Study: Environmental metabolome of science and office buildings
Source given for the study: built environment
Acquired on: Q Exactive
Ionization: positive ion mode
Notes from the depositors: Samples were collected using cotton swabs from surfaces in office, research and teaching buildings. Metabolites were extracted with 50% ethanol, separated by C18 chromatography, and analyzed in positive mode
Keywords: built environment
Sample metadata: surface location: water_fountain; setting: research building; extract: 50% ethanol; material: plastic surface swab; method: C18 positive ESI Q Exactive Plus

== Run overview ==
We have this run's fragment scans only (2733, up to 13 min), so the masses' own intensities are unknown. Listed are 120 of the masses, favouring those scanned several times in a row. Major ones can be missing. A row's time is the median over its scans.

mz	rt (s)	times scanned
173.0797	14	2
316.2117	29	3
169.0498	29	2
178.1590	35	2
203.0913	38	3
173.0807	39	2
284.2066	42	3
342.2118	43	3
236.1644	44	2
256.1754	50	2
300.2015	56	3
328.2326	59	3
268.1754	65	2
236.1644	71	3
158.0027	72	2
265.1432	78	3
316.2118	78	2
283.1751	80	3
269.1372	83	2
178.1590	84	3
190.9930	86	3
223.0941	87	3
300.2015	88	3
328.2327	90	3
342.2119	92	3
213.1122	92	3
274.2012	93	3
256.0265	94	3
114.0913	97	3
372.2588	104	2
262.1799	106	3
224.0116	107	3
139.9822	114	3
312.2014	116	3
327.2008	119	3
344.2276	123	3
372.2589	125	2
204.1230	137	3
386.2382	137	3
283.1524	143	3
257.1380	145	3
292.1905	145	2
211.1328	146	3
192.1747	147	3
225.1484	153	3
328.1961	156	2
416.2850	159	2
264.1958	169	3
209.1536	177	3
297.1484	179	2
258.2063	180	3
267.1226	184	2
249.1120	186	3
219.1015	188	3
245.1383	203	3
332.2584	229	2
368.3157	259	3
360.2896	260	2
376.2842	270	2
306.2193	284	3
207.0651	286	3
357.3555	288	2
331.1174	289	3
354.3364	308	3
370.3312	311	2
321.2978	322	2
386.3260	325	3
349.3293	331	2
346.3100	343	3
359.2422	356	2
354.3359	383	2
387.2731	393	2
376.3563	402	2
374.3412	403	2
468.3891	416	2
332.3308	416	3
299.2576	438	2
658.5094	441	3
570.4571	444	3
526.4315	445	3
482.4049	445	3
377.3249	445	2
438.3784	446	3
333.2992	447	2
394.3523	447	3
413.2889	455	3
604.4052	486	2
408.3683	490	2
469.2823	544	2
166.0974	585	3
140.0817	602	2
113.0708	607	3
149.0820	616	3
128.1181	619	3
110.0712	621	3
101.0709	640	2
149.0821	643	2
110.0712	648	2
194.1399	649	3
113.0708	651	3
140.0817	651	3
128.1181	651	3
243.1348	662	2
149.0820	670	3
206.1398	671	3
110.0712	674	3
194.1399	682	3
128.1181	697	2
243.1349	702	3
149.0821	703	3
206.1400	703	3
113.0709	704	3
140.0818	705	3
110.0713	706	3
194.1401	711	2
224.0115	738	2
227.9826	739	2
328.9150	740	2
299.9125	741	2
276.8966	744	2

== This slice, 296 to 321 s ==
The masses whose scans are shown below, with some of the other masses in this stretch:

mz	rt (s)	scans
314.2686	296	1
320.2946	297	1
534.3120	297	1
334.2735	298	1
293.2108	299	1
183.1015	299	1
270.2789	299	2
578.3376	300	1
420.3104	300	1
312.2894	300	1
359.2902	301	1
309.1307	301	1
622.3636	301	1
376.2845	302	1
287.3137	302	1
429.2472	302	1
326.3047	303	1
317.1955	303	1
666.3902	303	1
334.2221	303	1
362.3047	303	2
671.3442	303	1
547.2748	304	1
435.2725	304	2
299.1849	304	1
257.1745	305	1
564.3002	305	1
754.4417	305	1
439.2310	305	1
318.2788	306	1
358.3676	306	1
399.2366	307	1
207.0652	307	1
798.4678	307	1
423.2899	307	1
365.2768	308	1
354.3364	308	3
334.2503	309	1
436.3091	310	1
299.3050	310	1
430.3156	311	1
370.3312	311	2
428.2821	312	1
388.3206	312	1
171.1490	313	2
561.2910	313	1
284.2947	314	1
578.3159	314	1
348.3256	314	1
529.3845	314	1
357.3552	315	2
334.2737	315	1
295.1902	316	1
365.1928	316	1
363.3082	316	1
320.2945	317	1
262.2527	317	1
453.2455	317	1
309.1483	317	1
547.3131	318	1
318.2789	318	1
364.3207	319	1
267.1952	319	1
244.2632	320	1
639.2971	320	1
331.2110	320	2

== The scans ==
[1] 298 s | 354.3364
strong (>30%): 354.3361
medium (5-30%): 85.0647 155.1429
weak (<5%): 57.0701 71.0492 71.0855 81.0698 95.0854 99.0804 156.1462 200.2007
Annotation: Composition C22H44NO2+; not identified further. Confidence 0.99.
Peak formulas, by exact mass: 57.0701 C4H9+ | 71.0492 C4H7O+ | 71.0855 C5H11+ | 85.0647 C5H9O+ | 99.0804 C6H11O+ | 155.1429 C10H19O+ (C12H25NO lost) | 200.2007 C12H26NO+ (C10H18O lost) | 354.3361 C22H44NO2+ (precursor)

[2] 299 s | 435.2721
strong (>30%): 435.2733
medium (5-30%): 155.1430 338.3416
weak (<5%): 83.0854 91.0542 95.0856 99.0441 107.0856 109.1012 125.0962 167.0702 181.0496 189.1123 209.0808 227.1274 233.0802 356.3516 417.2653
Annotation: C23H40NaO6+; most likely C23H40O6 as [M+Na]+. No structure assigned. This ion alone may not settle the call. Confidence 0.82.
Peak formulas, by exact mass: 83.0854 C6H11+ | 91.0542 C7H7+ | 95.0856 C7H11+ | 99.0441 C5H7O2+ | 107.0856 C8H11+ | 109.1012 C8H13+ | 125.0962 C8H13O+ | 155.1430 C10H19O+ | 167.0702 C9H11O3+ | 181.0496 C9H9O4+ | 189.1123 C9H17O4+ | 209.0808 C11H13O4+ | 227.1274 C12H19O4+ | 435.2733 C23H40NaO6+ (precursor)

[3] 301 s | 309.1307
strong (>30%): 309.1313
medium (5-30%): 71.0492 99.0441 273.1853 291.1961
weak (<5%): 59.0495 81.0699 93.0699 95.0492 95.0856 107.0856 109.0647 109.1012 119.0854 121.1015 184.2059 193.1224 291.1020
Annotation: Composition C14H22NaO6+; not identified further. This ion alone may not settle the call. Confidence 0.93.
Peak formulas, by exact mass: 59.0495 C3H7O+ | 71.0492 C4H7O+ | 81.0699 C6H9+ | 93.0699 C7H9+ | 95.0492 C6H7O+ | 95.0856 C7H11+ | 99.0441 C5H7O2+ | 107.0856 C8H11+ | 109.0647 C7H9O+ | 109.1012 C8H13+ | 119.0854 C9H11+ (C5H11NaO6 lost) | 121.1015 C9H13+ (C5H9NaO6 lost) | 193.1224 C12H17O2+ (C2H5NaO4 lost) | 309.1313 C14H22NaO6+ (precursor)

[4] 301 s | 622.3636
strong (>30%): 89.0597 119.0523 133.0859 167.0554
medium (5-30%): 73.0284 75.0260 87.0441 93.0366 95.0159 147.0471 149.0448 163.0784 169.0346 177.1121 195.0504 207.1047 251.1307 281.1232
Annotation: Small ions: 133.0859 C6H13O3+, 89.0597 C4H9O2+, 87.0441 C4H7O2+, 73.0284 C3H5O2+. Often a marker: 133.0859 (polyethylene glycol unit), 89.0597 (polyethylene glycol unit); isomers are possible. No confident formula. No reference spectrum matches.

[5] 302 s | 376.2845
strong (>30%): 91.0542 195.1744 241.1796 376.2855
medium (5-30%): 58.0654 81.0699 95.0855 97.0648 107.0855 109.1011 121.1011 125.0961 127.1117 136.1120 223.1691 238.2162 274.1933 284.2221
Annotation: Composition C23H38NO3+; not identified further. Confidence 0.99.
Peak formulas, by exact mass: 58.0654 C3H8N+ | 81.0699 C6H9+ | 91.0542 C7H7+ | 95.0855 C7H11+ | 97.0648 C6H9O+ | 107.0855 C8H11+ | 109.1011 C8H13+ | 121.1011 C9H13+ | 125.0961 C8H13O+ | 127.1117 C8H15O+ | 136.1120 C9H14N+ | 195.1744 C13H23O+ (C10H15NO2 lost) | 223.1691 C14H23O2+ (C9H15NO lost) | 238.2162 C15H28NO+ (C8H10O2 lost) | 241.1796 C14H25O3+ (C9H13N lost) | 274.1933 C18H26O2+• | 284.2221 C16H30NO3+ (C7H8 lost) | 376.2855 C23H38NO3+ (precursor)

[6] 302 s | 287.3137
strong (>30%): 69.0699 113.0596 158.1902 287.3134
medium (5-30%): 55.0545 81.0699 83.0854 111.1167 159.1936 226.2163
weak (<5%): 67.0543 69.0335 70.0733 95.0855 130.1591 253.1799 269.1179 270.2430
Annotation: Small ions: 83.0854 C6H11+, 81.0699 C6H9+, 69.0699 C5H9+, 69.0335 C4H5O+, 55.0545 C4H7+. No confident formula. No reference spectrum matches.

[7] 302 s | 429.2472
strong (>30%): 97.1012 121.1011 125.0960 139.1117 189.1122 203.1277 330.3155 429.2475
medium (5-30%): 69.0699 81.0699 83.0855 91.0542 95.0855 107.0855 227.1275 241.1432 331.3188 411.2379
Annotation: Composition C22H37O8+; not identified further. Confidence 0.98.
Peak formulas, by exact mass: 69.0699 C5H9+ | 81.0699 C6H9+ | 83.0855 C6H11+ | 91.0542 C7H7+ | 95.0855 C7H11+ | 97.1012 C7H13+ | 107.0855 C8H11+ | 121.1011 C9H13+ | 125.0960 C8H13O+ | 139.1117 C9H15O+ | 189.1122 C9H17O4+ | 203.1277 C10H19O4+ | 227.1275 C12H19O4+ | 241.1432 C13H21O4+ (C9H16O4 lost) | 411.2379 C22H35O7+ (H2O lost) | 429.2475 C22H37O8+ (precursor)

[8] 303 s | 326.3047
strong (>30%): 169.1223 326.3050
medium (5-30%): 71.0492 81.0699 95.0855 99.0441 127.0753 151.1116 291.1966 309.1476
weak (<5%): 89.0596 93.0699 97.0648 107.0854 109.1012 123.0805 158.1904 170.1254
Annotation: Composition C20H40NO2+; not identified further. Confidence 0.97.
Peak formulas, by exact mass: 71.0492 C4H7O+ | 81.0699 C6H9+ | 95.0855 C7H11+ | 99.0441 C5H7O2+ | 107.0854 C8H11+ | 109.1012 C8H13+ | 123.0805 C8H11O+ | 127.0753 C7H11O2+ (C13H29N lost) | 151.1116 C10H15O+ | 158.1904 C10H24N+ (C10H16O2 lost) | 169.1223 C10H17O2+ (C10H23N lost) | 326.3050 C20H40NO2+ (precursor)

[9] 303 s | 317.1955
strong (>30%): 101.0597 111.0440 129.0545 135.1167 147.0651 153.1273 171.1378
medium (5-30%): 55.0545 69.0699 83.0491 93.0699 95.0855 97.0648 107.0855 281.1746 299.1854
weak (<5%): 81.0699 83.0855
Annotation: C16H29O6+; most likely C16H28O6 as [M+H]+. No structure assigned. Confidence 0.97.
Peak formulas, by exact mass: 55.0545 C4H7+ | 69.0699 C5H9+ | 81.0699 C6H9+ | 83.0491 C5H7O+ | 93.0699 C7H9+ | 95.0855 C7H11+ | 97.0648 C6H9O+ | 101.0597 C5H9O2+ | 107.0855 C8H11+ | 111.0440 C6H7O2+ | 129.0545 C6H9O3+ (C10H20O3 lost) | 135.1167 C10H15+ (C6H14O6 lost) | 147.0651 C6H11O4+ (C10H18O2 lost) | 153.1273 C10H17O+ (C6H12O5 lost) | 171.1378 C10H19O2+ (C6H10O4 lost) | 281.1746 C16H25O4+ (2 H2O lost) | 299.1854 C16H27O5+ (H2O lost)

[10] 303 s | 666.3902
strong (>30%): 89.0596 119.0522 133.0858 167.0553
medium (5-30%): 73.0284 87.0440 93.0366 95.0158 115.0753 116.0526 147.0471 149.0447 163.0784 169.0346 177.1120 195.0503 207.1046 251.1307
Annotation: Small ions: 149.0447 C5H9O5+, 133.0858 C6H13O3+, 115.0753 C6H11O2+, 89.0596 C4H9O2+, 87.0440 C4H7O2+, 73.0284 C3H5O2+. Often a marker: 133.0858 (polyethylene glycol unit), 89.0596 (polyethylene glycol unit); isomers are possible. Formula candidates: C32H60NO11S+ 0.09. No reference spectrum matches.

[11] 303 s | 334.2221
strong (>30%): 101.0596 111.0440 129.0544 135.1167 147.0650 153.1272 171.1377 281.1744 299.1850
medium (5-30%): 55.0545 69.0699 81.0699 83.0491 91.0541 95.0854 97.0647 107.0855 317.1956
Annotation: Appears at about the same time as scan 9, and together they fit one molecule, C16H28O6, as [M+H]+ there and [M+NH4]+ here. That would make the ion C16H32NO6+.
Peak formulas, by exact mass: 55.0545 C4H7+ | 69.0699 C5H9+ | 81.0699 C6H9+ | 83.0491 C5H7O+ | 91.0541 C7H7+ | 95.0854 C7H11+ | 97.0647 C6H9O+ | 101.0596 C5H9O2+ | 107.0855 C8H11+ | 111.0440 C6H7O2+ | 129.0544 C6H9O3+ | 135.1167 C10H15+ | 147.0650 C6H11O4+ (C10H21NO2 lost) | 153.1272 C10H17O+ (C6H15NO5 lost) | 171.1377 C10H19O2+ (C6H13NO4 lost) | 281.1744 C16H25O4+ (2 H2O + NH3 lost) | 299.1850 C16H27O5+ (H2O + NH3 lost) | 317.1956 C16H29O6+ (NH3 lost)
Ranked candidates for C16H28O6 [M+NH4]+: 0.17 O=C(O)CCCCCCCCCOC(=O)CCCCC(=O)O (in silico) | 0.83 not listed

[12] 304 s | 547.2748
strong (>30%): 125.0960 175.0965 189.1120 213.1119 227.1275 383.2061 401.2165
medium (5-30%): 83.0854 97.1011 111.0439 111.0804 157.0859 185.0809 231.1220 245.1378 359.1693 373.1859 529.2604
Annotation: Best ion formula, uncertain: C26H43O12+. This ion alone may not settle the call. Confidence 0.79.
Peak formulas, by exact mass: 83.0854 C6H11+ | 97.1011 C7H13+ | 111.0439 C6H7O2+ | 111.0804 C7H11O+ | 125.0960 C8H13O+ | 157.0859 C8H13O3+ | 175.0965 C8H15O4+ | 185.0809 C9H13O4+ | 189.1120 C9H17O4+ | 213.1119 C11H17O4+ | 227.1275 C12H19O4+ | 231.1220 C11H19O5+ | 245.1378 C12H21O5+ | 359.1693 C17H27O8+ (C9H16O4 lost) | 373.1859 C18H29O8+ (C8H14O4 lost) | 383.2061 C20H31O7+ (C6H12O5 lost) | 401.2165 C20H33O8+ (C6H10O4 lost)

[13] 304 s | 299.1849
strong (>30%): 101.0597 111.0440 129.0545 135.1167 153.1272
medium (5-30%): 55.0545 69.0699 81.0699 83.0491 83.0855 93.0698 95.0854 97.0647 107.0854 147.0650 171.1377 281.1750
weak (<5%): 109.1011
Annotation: Appears at about the same time as scan 9, and together they fit one molecule, C16H28O6, as [M+H]+ there and [M+H-H2O]+ here. So this ion is probably C16H27O5+.
Peak formulas, by exact mass: 55.0545 C4H7+ | 69.0699 C5H9+ | 81.0699 C6H9+ | 83.0491 C5H7O+ | 83.0855 C6H11+ | 93.0698 C7H9+ | 95.0854 C7H11+ | 97.0647 C6H9O+ | 101.0597 C5H9O2+ (C11H18O3 lost) | 107.0854 C8H11+ (C8H16O5 lost) | 109.1011 C8H13+ (C8H14O5 lost) | 111.0440 C6H7O2+ (C10H20O3 lost) | 129.0545 C6H9O3+ (C10H18O2 lost) | 135.1167 C10H15+ (C6H12O5 lost) | 147.0650 C6H11O4+ (C10H16O lost) | 153.1272 C10H17O+ (C6H10O4 lost) | 171.1377 C10H19O2+ (C6H8O3 lost) | 281.1750 C16H25O4+ (H2O lost)

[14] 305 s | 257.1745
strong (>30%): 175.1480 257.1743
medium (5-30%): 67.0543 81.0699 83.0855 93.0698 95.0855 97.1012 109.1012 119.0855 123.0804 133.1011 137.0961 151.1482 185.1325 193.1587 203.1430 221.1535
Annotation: Tentatively the lipid FA 14:2;O2 (C14H24O4, [M+H]+). Confidence 0.65.
Peak formulas, by exact mass: 67.0543 C5H7+ (C9H18O4 lost) | 81.0699 C6H9+ (C8H16O4 lost) | 83.0855 C6H11+ (C8H14O4 lost) | 93.0698 C7H9+ (C7H16O4 lost) | 95.0855 C7H11+ (C7H14O4 lost) | 97.1012 C7H13+ (C7H12O4 lost) | 109.1012 C8H13+ (C6H12O4 lost) | 119.0855 C9H11+ | 123.0804 C8H11O+ (C6H14O3 lost) | 133.1011 C10H13+ | 137.0961 C9H13O+ (C5H12O3 lost) | 151.1482 C11H19+ (C3H6O4 lost) | 175.1480 C13H19+ | 185.1325 C14H17+ | 193.1587 C13H21O+ (CH2O2 + H2O lost) | 203.1430 C14H19O+ (3 H2O lost) | 221.1535 C14H21O2+ (2 H2O lost) | 257.1743 C14H25O4+ (precursor)

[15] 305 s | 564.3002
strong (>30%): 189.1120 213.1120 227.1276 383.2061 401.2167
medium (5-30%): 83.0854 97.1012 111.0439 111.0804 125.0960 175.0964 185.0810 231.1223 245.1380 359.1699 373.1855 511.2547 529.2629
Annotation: C26H46NO12+; most likely C26H42O12 as [M+NH4]+. No structure assigned. Confidence 0.81.
Peak formulas, by exact mass: 83.0854 C6H11+ | 97.1012 C7H13+ | 111.0439 C6H7O2+ | 111.0804 C7H11O+ | 125.0960 C8H13O+ | 175.0964 C8H15O4+ | 185.0810 C9H13O4+ | 189.1120 C9H17O4+ | 213.1120 C11H17O4+ | 227.1276 C12H19O4+ | 231.1223 C11H19O5+ | 245.1380 C12H21O5+ | 359.1699 C17H27O8+ | 373.1855 C18H29O8+ (C8H17NO4 lost) | 383.2061 C20H31O7+ (C6H15NO5 lost) | 401.2167 C20H33O8+ (C6H13NO4 lost) | 511.2547 C26H39O10+ (2 H2O + NH3 lost) | 529.2629 C26H41O11+ (H2O + NH3 lost)

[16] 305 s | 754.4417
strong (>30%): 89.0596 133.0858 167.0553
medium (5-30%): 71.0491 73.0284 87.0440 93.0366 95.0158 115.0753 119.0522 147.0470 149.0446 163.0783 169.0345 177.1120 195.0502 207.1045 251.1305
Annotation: Small ions: 149.0446 C5H9O5+, 133.0858 C6H13O3+, 115.0753 C6H11O2+, 89.0596 C4H9O2+, 87.0440 C4H7O2+, 73.0284 C3H5O2+, 71.0491 C4H7O+. Often a marker: 133.0858 (polyethylene glycol unit), 89.0596 (polyethylene glycol unit); isomers are possible. No confident formula. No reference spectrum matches.

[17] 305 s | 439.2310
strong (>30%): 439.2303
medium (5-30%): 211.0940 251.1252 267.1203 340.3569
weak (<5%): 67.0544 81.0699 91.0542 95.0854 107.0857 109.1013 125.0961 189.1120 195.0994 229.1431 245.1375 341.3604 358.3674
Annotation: C21H36NaO8+; most likely C21H36O8 as [M+Na]+. No structure assigned. Confidence 0.94.
Peak formulas, by exact mass: 67.0544 C5H7+ | 81.0699 C6H9+ | 91.0542 C7H7+ | 95.0854 C7H11+ | 107.0857 C8H11+ | 109.1013 C8H13+ | 125.0961 C8H13O+ | 189.1120 C9H17O4+ | 195.0994 C9H16NaO3+ | 211.0940 C9H16NaO4+ | 229.1431 C12H21O4+ | 245.1375 C12H21O5+ (C9H15NaO3 lost) | 251.1252 C12H20NaO4+ (C9H16O4 lost) | 267.1203 C12H20NaO5+ (C9H16O3 lost) | 439.2303 C21H36NaO8+ (precursor)

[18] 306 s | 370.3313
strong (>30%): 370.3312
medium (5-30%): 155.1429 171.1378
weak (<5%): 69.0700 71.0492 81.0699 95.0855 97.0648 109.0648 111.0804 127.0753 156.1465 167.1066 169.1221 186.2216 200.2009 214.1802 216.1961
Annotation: Best ion formula, uncertain: C22H44NO3+. Confidence 0.84.
Peak formulas, by exact mass: 69.0700 C5H9+ | 71.0492 C4H7O+ | 81.0699 C6H9+ | 95.0855 C7H11+ | 97.0648 C6H9O+ | 109.0648 C7H9O+ | 111.0804 C7H11O+ | 127.0753 C7H11O2+ | 155.1429 C10H19O+ | 167.1066 C10H15O2+ | 169.1221 C10H17O2+ | 171.1378 C10H19O2+ (C12H25NO lost) | 186.2216 C12H28N+ (C10H16O3 lost) | 200.2009 C12H26NO+ (C10H18O2 lost) | 214.1802 C12H24NO2+ (C10H20O lost) | 216.1961 C12H26NO2+ (C10H18O lost) | 370.3312 C22H44NO3+ (precursor)

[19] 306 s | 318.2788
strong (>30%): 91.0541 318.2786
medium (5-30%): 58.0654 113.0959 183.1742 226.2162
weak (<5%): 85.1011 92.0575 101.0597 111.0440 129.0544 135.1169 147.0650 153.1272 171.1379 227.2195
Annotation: Composition C21H36NO+; not identified further. Confidence 1.00. Class: Benzene and substituted derivatives.
Peak formulas, by exact mass: 58.0654 C3H8N+ | 85.1011 C6H13+ | 91.0541 C7H7+ | 113.0959 C7H13O+ | 153.1272 C10H17O+ (C11H19N lost) | 183.1742 C12H23O+ (C9H13N lost) | 226.2162 C14H28NO+ (C7H8 lost) | 318.2786 C21H36NO+ (precursor)

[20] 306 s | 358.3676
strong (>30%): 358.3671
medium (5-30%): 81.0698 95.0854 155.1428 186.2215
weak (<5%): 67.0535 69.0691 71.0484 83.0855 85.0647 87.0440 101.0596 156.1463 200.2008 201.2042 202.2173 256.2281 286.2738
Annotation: Best ion formula, uncertain: C22H48NO2+. Confidence 0.77.
Peak formulas, by exact mass: 67.0535 C5H7+ | 69.0691 C5H9+ | 71.0484 C4H7O+ | 81.0698 C6H9+ | 83.0855 C6H11+ | 85.0647 C5H9O+ | 87.0440 C4H7O2+ | 95.0854 C7H11+ | 101.0596 C5H9O2+ | 155.1428 C10H19O+ | 186.2215 C12H28N+ (C10H20O2 lost) | 200.2008 C12H26NO+ (C10H22O lost) | 202.2173 C12H28NO+ (C10H20O lost) | 286.2738 C17H36NO2+ (C5H12 lost) | 358.3671 C22H48NO2+ (precursor)

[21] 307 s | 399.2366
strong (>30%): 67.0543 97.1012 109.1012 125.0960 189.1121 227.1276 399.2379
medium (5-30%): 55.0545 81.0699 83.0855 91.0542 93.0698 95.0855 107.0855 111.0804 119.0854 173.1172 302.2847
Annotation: C21H35O7+; most likely C21H34O7 as [M+H]+. No structure assigned. Confidence 0.71.
Peak formulas, by exact mass: 55.0545 C4H7+ | 67.0543 C5H7+ | 81.0699 C6H9+ | 83.0855 C6H11+ | 91.0542 C7H7+ | 93.0698 C7H9+ | 95.0855 C7H11+ | 97.1012 C7H13+ | 107.0855 C8H11+ | 109.1012 C8H13+ | 111.0804 C7H11O+ | 119.0854 C9H11+ | 125.0960 C8H13O+ | 173.1172 C9H17O3+ | 189.1121 C9H17O4+ | 227.1276 C12H19O4+ (C9H16O3 lost) | 399.2379 C21H35O7+ (precursor)

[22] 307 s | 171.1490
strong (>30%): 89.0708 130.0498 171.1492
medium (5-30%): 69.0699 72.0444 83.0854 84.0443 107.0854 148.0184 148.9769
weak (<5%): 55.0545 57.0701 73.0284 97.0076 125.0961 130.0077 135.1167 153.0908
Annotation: C9H19N2O+; most likely C9H18N2O as [M+H]+. No structure assigned. Confidence 0.90.
Peak formulas, by exact mass: 55.0545 C4H7+ (C5H12N2O lost) | 57.0701 C4H9+ (C5H10N2O lost) | 69.0699 C5H9+ (C4H10N2O lost) | 72.0444 C3H6NO+ (C6H13N lost) | 83.0854 C6H11+ (C3H8N2O lost) | 84.0443 C4H6NO+ (C5H13N lost) | 89.0708 C3H9N2O+ (C6H10 lost) | 107.0854 C8H11+ | 125.0961 C8H13O+ (CH6N2 lost) | 171.1492 C9H19N2O+ (precursor)
Ranked candidates for C9H18N2O [M+H]+: 0.14 3-Cyclohexyl-1,1-dimethylurea, CN(C)C(=O)NC1CCCCC1 | 0.86 not listed

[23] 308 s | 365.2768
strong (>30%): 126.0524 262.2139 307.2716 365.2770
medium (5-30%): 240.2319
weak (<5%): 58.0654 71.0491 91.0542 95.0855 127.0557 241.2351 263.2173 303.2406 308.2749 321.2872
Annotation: [M+Na]+ of C19H38N2O3: Lauramidopropyl betaine, CCCCCCCCCCCC(=O)NCCC[N+](C)(C)CC(=O)[O-], or an isomer much like it. Confidence 0.93. Class: Carboxylic acids and derivatives.
Peak formulas, by exact mass: 126.0524 C4H9NNaO2+ | 240.2319 C15H30NO+ (C4H8NNaO2 lost) | 262.2139 C15H29NNaO+ (C4H9NO2 lost) | 307.2716 C17H36N2NaO+ (C2H2O2 lost) | 365.2770 C19H38N2NaO3+ (precursor)

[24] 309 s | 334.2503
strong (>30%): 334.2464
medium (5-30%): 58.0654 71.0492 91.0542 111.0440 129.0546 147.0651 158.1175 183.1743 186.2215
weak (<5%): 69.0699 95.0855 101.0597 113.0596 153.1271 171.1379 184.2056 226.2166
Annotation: Small ions: 171.1379 C10H19O2+, 158.1175 C8H16NO2+, 153.1271 C10H17O+, 129.0546 C6H9O3+, 113.0596 C6H9O2+, 111.0440 C6H7O2+, 101.0597 C5H9O2+, 95.0855 C7H11+, 91.0542 C7H7+, 71.0492 C4H7O+, 69.0699 C5H9+, 58.0654 C3H8N+. Often a marker: 91.0542 (benzyl or tropylium); isomers are possible. No confident formula. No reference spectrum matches.

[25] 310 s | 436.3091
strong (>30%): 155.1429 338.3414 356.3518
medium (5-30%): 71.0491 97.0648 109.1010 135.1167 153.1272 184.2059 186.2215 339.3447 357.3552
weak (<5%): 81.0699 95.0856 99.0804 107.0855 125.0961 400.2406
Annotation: Best ion formula, uncertain: C22H46NO5S+. Confidence 0.63.
Peak formulas, by exact mass: 71.0491 C4H7O+ | 81.0699 C6H9+ | 95.0856 C7H11+ | 97.0648 C6H9O+ | 99.0804 C6H11O+ | 107.0855 C8H11+ | 109.1010 C8H13+ | 135.1167 C10H15+ | 153.1272 C10H17O+ | 155.1429 C10H19O+ | 184.2059 C12H26N+ | 186.2215 C12H28N+ | 338.3414 C22H44NO+ (H2O4S lost) | 356.3518 C22H46NO2+ (SO3 lost)

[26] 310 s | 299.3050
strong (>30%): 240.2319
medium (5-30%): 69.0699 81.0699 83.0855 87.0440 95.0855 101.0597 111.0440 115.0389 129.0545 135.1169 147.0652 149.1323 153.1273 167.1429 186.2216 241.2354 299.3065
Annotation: C18H39N2O+; most likely C18H39N2O as [M]+. No structure assigned. Confidence 0.93.
Peak formulas, by exact mass: 69.0699 C5H9+ | 81.0699 C6H9+ | 83.0855 C6H11+ | 95.0855 C7H11+ | 135.1169 C10H15+ | 149.1323 C11H17+ | 153.1273 C10H17O+ | 186.2216 C12H28N+ (C6H11NO lost) | 240.2319 C15H30NO+ (C3H9N lost) | 299.3065 C18H39N2O+ (precursor)
Ranked candidates for C18H39N2O [M]+: 0.43 3-(dodecanoylamino)propyl-trimethylazanium, CCCCCCCCCCCC(=O)NCCC[N+](C)(C)C | 0.57 not listed

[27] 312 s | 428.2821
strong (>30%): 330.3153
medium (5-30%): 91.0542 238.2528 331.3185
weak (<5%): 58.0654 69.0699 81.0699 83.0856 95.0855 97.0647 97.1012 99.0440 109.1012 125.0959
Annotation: Small ions: 91.0542 C7H7+. Often a marker: 91.0542 (benzyl or tropylium); isomers are possible. Formula candidates: C23H42NO4S+ 0.48. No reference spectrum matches.

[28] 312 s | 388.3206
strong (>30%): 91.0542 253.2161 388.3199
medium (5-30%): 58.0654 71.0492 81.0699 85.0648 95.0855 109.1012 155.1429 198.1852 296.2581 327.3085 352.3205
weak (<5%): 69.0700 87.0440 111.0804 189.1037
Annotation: C25H42NO2+; most likely C25H42NO2 as [M]+. No structure assigned. Confidence 0.92.
Peak formulas, by exact mass: 58.0654 C3H8N+ | 69.0700 C5H9+ | 71.0492 C4H7O+ | 81.0699 C6H9+ | 85.0648 C5H9O+ | 87.0440 C4H7O2+ | 91.0542 C7H7+ | 95.0855 C7H11+ | 109.1012 C8H13+ | 111.0804 C7H11O+ | 155.1429 C10H19O+ | 198.1852 C12H24NO+ (C13H18O lost) | 253.2161 C16H29O2+ (C9H13N lost) | 296.2581 C18H34NO2+ (C7H8 lost) | 388.3199 C25H42NO2+ (precursor)

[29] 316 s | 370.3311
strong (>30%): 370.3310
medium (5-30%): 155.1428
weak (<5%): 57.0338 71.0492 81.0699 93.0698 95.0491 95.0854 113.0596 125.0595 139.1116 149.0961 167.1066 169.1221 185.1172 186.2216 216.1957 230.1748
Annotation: Best ion formula, uncertain: C22H44NO3+. Confidence 0.84.
Peak formulas, by exact mass: 57.0338 C3H5O+ | 71.0492 C4H7O+ | 81.0699 C6H9+ | 93.0698 C7H9+ | 95.0491 C6H7O+ | 95.0854 C7H11+ | 113.0596 C6H9O2+ | 125.0595 C7H9O2+ | 139.1116 C9H15O+ | 149.0961 C10H13O+ | 155.1428 C10H19O+ | 167.1066 C10H15O2+ | 169.1221 C10H17O2+ | 185.1172 C10H17O3+ (C12H27N lost) | 186.2216 C12H28N+ (C10H16O3 lost) | 216.1957 C12H26NO2+ (C10H18O lost) | 230.1748 C12H24NO3+ (C10H20 lost) | 370.3310 C22H44NO3+ (precursor)

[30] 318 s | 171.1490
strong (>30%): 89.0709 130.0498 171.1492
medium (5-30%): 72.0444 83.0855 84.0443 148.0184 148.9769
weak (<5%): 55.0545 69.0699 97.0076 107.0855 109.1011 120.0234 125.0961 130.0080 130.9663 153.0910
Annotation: C9H19N2O+; most likely C9H18N2O as [M+H]+. No structure assigned. Confidence 0.90.
Peak formulas, by exact mass: 55.0545 C4H7+ (C5H12N2O lost) | 69.0699 C5H9+ (C4H10N2O lost) | 72.0444 C3H6NO+ (C6H13N lost) | 83.0855 C6H11+ (C3H8N2O lost) | 84.0443 C4H6NO+ (C5H13N lost) | 89.0709 C3H9N2O+ (C6H10 lost) | 107.0855 C8H11+ | 109.1011 C8H13+ (CH6N2O lost) | 125.0961 C8H13O+ (CH6N2 lost) | 171.1492 C9H19N2O+ (precursor)
Ranked candidates for C9H18N2O [M+H]+: 0.14 3-Cyclohexyl-1,1-dimethylurea, CN(C)C(=O)NC1CCCCC1 | 0.86 not listed

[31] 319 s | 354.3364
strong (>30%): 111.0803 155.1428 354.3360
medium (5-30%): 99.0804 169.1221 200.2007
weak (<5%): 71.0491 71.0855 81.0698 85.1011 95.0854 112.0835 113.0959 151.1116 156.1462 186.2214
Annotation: Best ion formula, uncertain: C22H44NO2+. Confidence 0.82.
Peak formulas, by exact mass: 71.0491 C4H7O+ | 71.0855 C5H11+ | 99.0804 C6H11O+ | 111.0803 C7H11O+ | 155.1428 C10H19O+ (C12H25NO lost) | 169.1221 C10H17O2+ (C12H27N lost) | 200.2007 C12H26NO+ (C10H18O lost) | 354.3360 C22H44NO2+ (precursor)

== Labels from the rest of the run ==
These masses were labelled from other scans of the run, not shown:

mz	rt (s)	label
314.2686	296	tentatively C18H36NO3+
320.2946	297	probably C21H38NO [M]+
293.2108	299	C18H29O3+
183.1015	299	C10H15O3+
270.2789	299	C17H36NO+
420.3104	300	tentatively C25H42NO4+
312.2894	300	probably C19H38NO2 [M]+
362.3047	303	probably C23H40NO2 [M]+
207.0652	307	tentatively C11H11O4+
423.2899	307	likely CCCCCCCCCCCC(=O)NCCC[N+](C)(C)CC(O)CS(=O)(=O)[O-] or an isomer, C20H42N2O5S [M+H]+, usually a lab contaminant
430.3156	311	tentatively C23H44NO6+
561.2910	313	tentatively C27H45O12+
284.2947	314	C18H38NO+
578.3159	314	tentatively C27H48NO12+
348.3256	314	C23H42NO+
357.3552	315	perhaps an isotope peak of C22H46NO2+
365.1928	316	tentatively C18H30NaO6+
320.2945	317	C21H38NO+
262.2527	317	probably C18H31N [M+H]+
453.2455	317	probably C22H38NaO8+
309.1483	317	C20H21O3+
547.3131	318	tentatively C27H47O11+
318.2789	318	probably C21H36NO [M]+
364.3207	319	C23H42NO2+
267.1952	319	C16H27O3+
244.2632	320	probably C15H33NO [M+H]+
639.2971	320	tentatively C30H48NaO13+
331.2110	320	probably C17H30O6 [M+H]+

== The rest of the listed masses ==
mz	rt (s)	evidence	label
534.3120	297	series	likely an ethoxylated polymer, in a series 44.026 Da apart in neutral mass
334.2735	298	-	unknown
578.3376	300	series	likely an ethoxylated polymer, in a series 44.026 Da apart in neutral mass
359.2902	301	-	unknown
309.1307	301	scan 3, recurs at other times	probably C14H22NaO6+ (perhaps background, or a peak's tail)
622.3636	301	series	likely an ethoxylated polymer, in a series 44.026 Da apart in neutral mass
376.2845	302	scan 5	C23H38NO3+
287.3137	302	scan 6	unknown
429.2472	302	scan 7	C22H37O8+
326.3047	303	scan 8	C20H40NO2+
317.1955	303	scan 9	probably C16H28O6 [M+H]+
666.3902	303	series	likely an ethoxylated polymer, in a series 44.026 Da apart in neutral mass
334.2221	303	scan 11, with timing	probably [M+NH4]+ of the molecule that gives 317.1955 (C16H28O6)
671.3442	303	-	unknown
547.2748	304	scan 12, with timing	probably [M+H]+ of the molecule that gives 564.3002 (C26H42O12)
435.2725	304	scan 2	probably C23H40O6 [M+Na]+
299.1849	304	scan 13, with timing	probably [M+H-H2O]+ of the molecule that gives 317.1955 (C16H28O6)
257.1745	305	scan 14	tentatively FA 14:2;O2, C14H24O4 [M+H]+
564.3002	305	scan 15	probably C26H42O12 [M+NH4]+
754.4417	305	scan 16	unknown
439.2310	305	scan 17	probably C21H36O8 [M+Na]+
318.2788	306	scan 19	C21H36NO+
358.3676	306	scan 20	tentatively C22H48NO2+
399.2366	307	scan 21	probably C21H34O7 [M+H]+
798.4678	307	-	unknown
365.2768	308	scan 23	Lauramidopropyl betaine or an isomer, C19H38N2O3 [M+Na]+, usually a lab contaminant
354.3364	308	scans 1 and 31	C22H44NO2+
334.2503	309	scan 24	unknown
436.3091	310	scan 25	tentatively C22H46NO5S+
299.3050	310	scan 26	probably C18H39N2O [M]+
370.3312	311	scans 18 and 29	tentatively C22H44NO3+
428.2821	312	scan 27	unknown
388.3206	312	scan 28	probably C25H42NO2 [M]+
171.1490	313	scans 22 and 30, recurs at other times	probably C9H18N2O [M+H]+ (perhaps background, or a peak's tail)
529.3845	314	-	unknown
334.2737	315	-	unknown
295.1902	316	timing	probably [M+H-2H2O]+ of the molecule that gives 331.2110 (C17H30O6)
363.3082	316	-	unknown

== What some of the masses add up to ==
- At 303 s, 3 masses probably come from one molecule, C16H28O6: 317.1955 [M+H]+, 334.2221 [M+NH4]+ and 299.1849 [M+H-H2O]+.
- At 305 s, 2 masses probably come from one molecule, C26H42O12: 564.3002 [M+NH4]+ and 547.2748 [M+H]+.
- At 320 s, 2 masses probably come from one molecule, C17H30O6: 331.2110 [M+H]+ and 295.1902 [M+H-2H2O]+.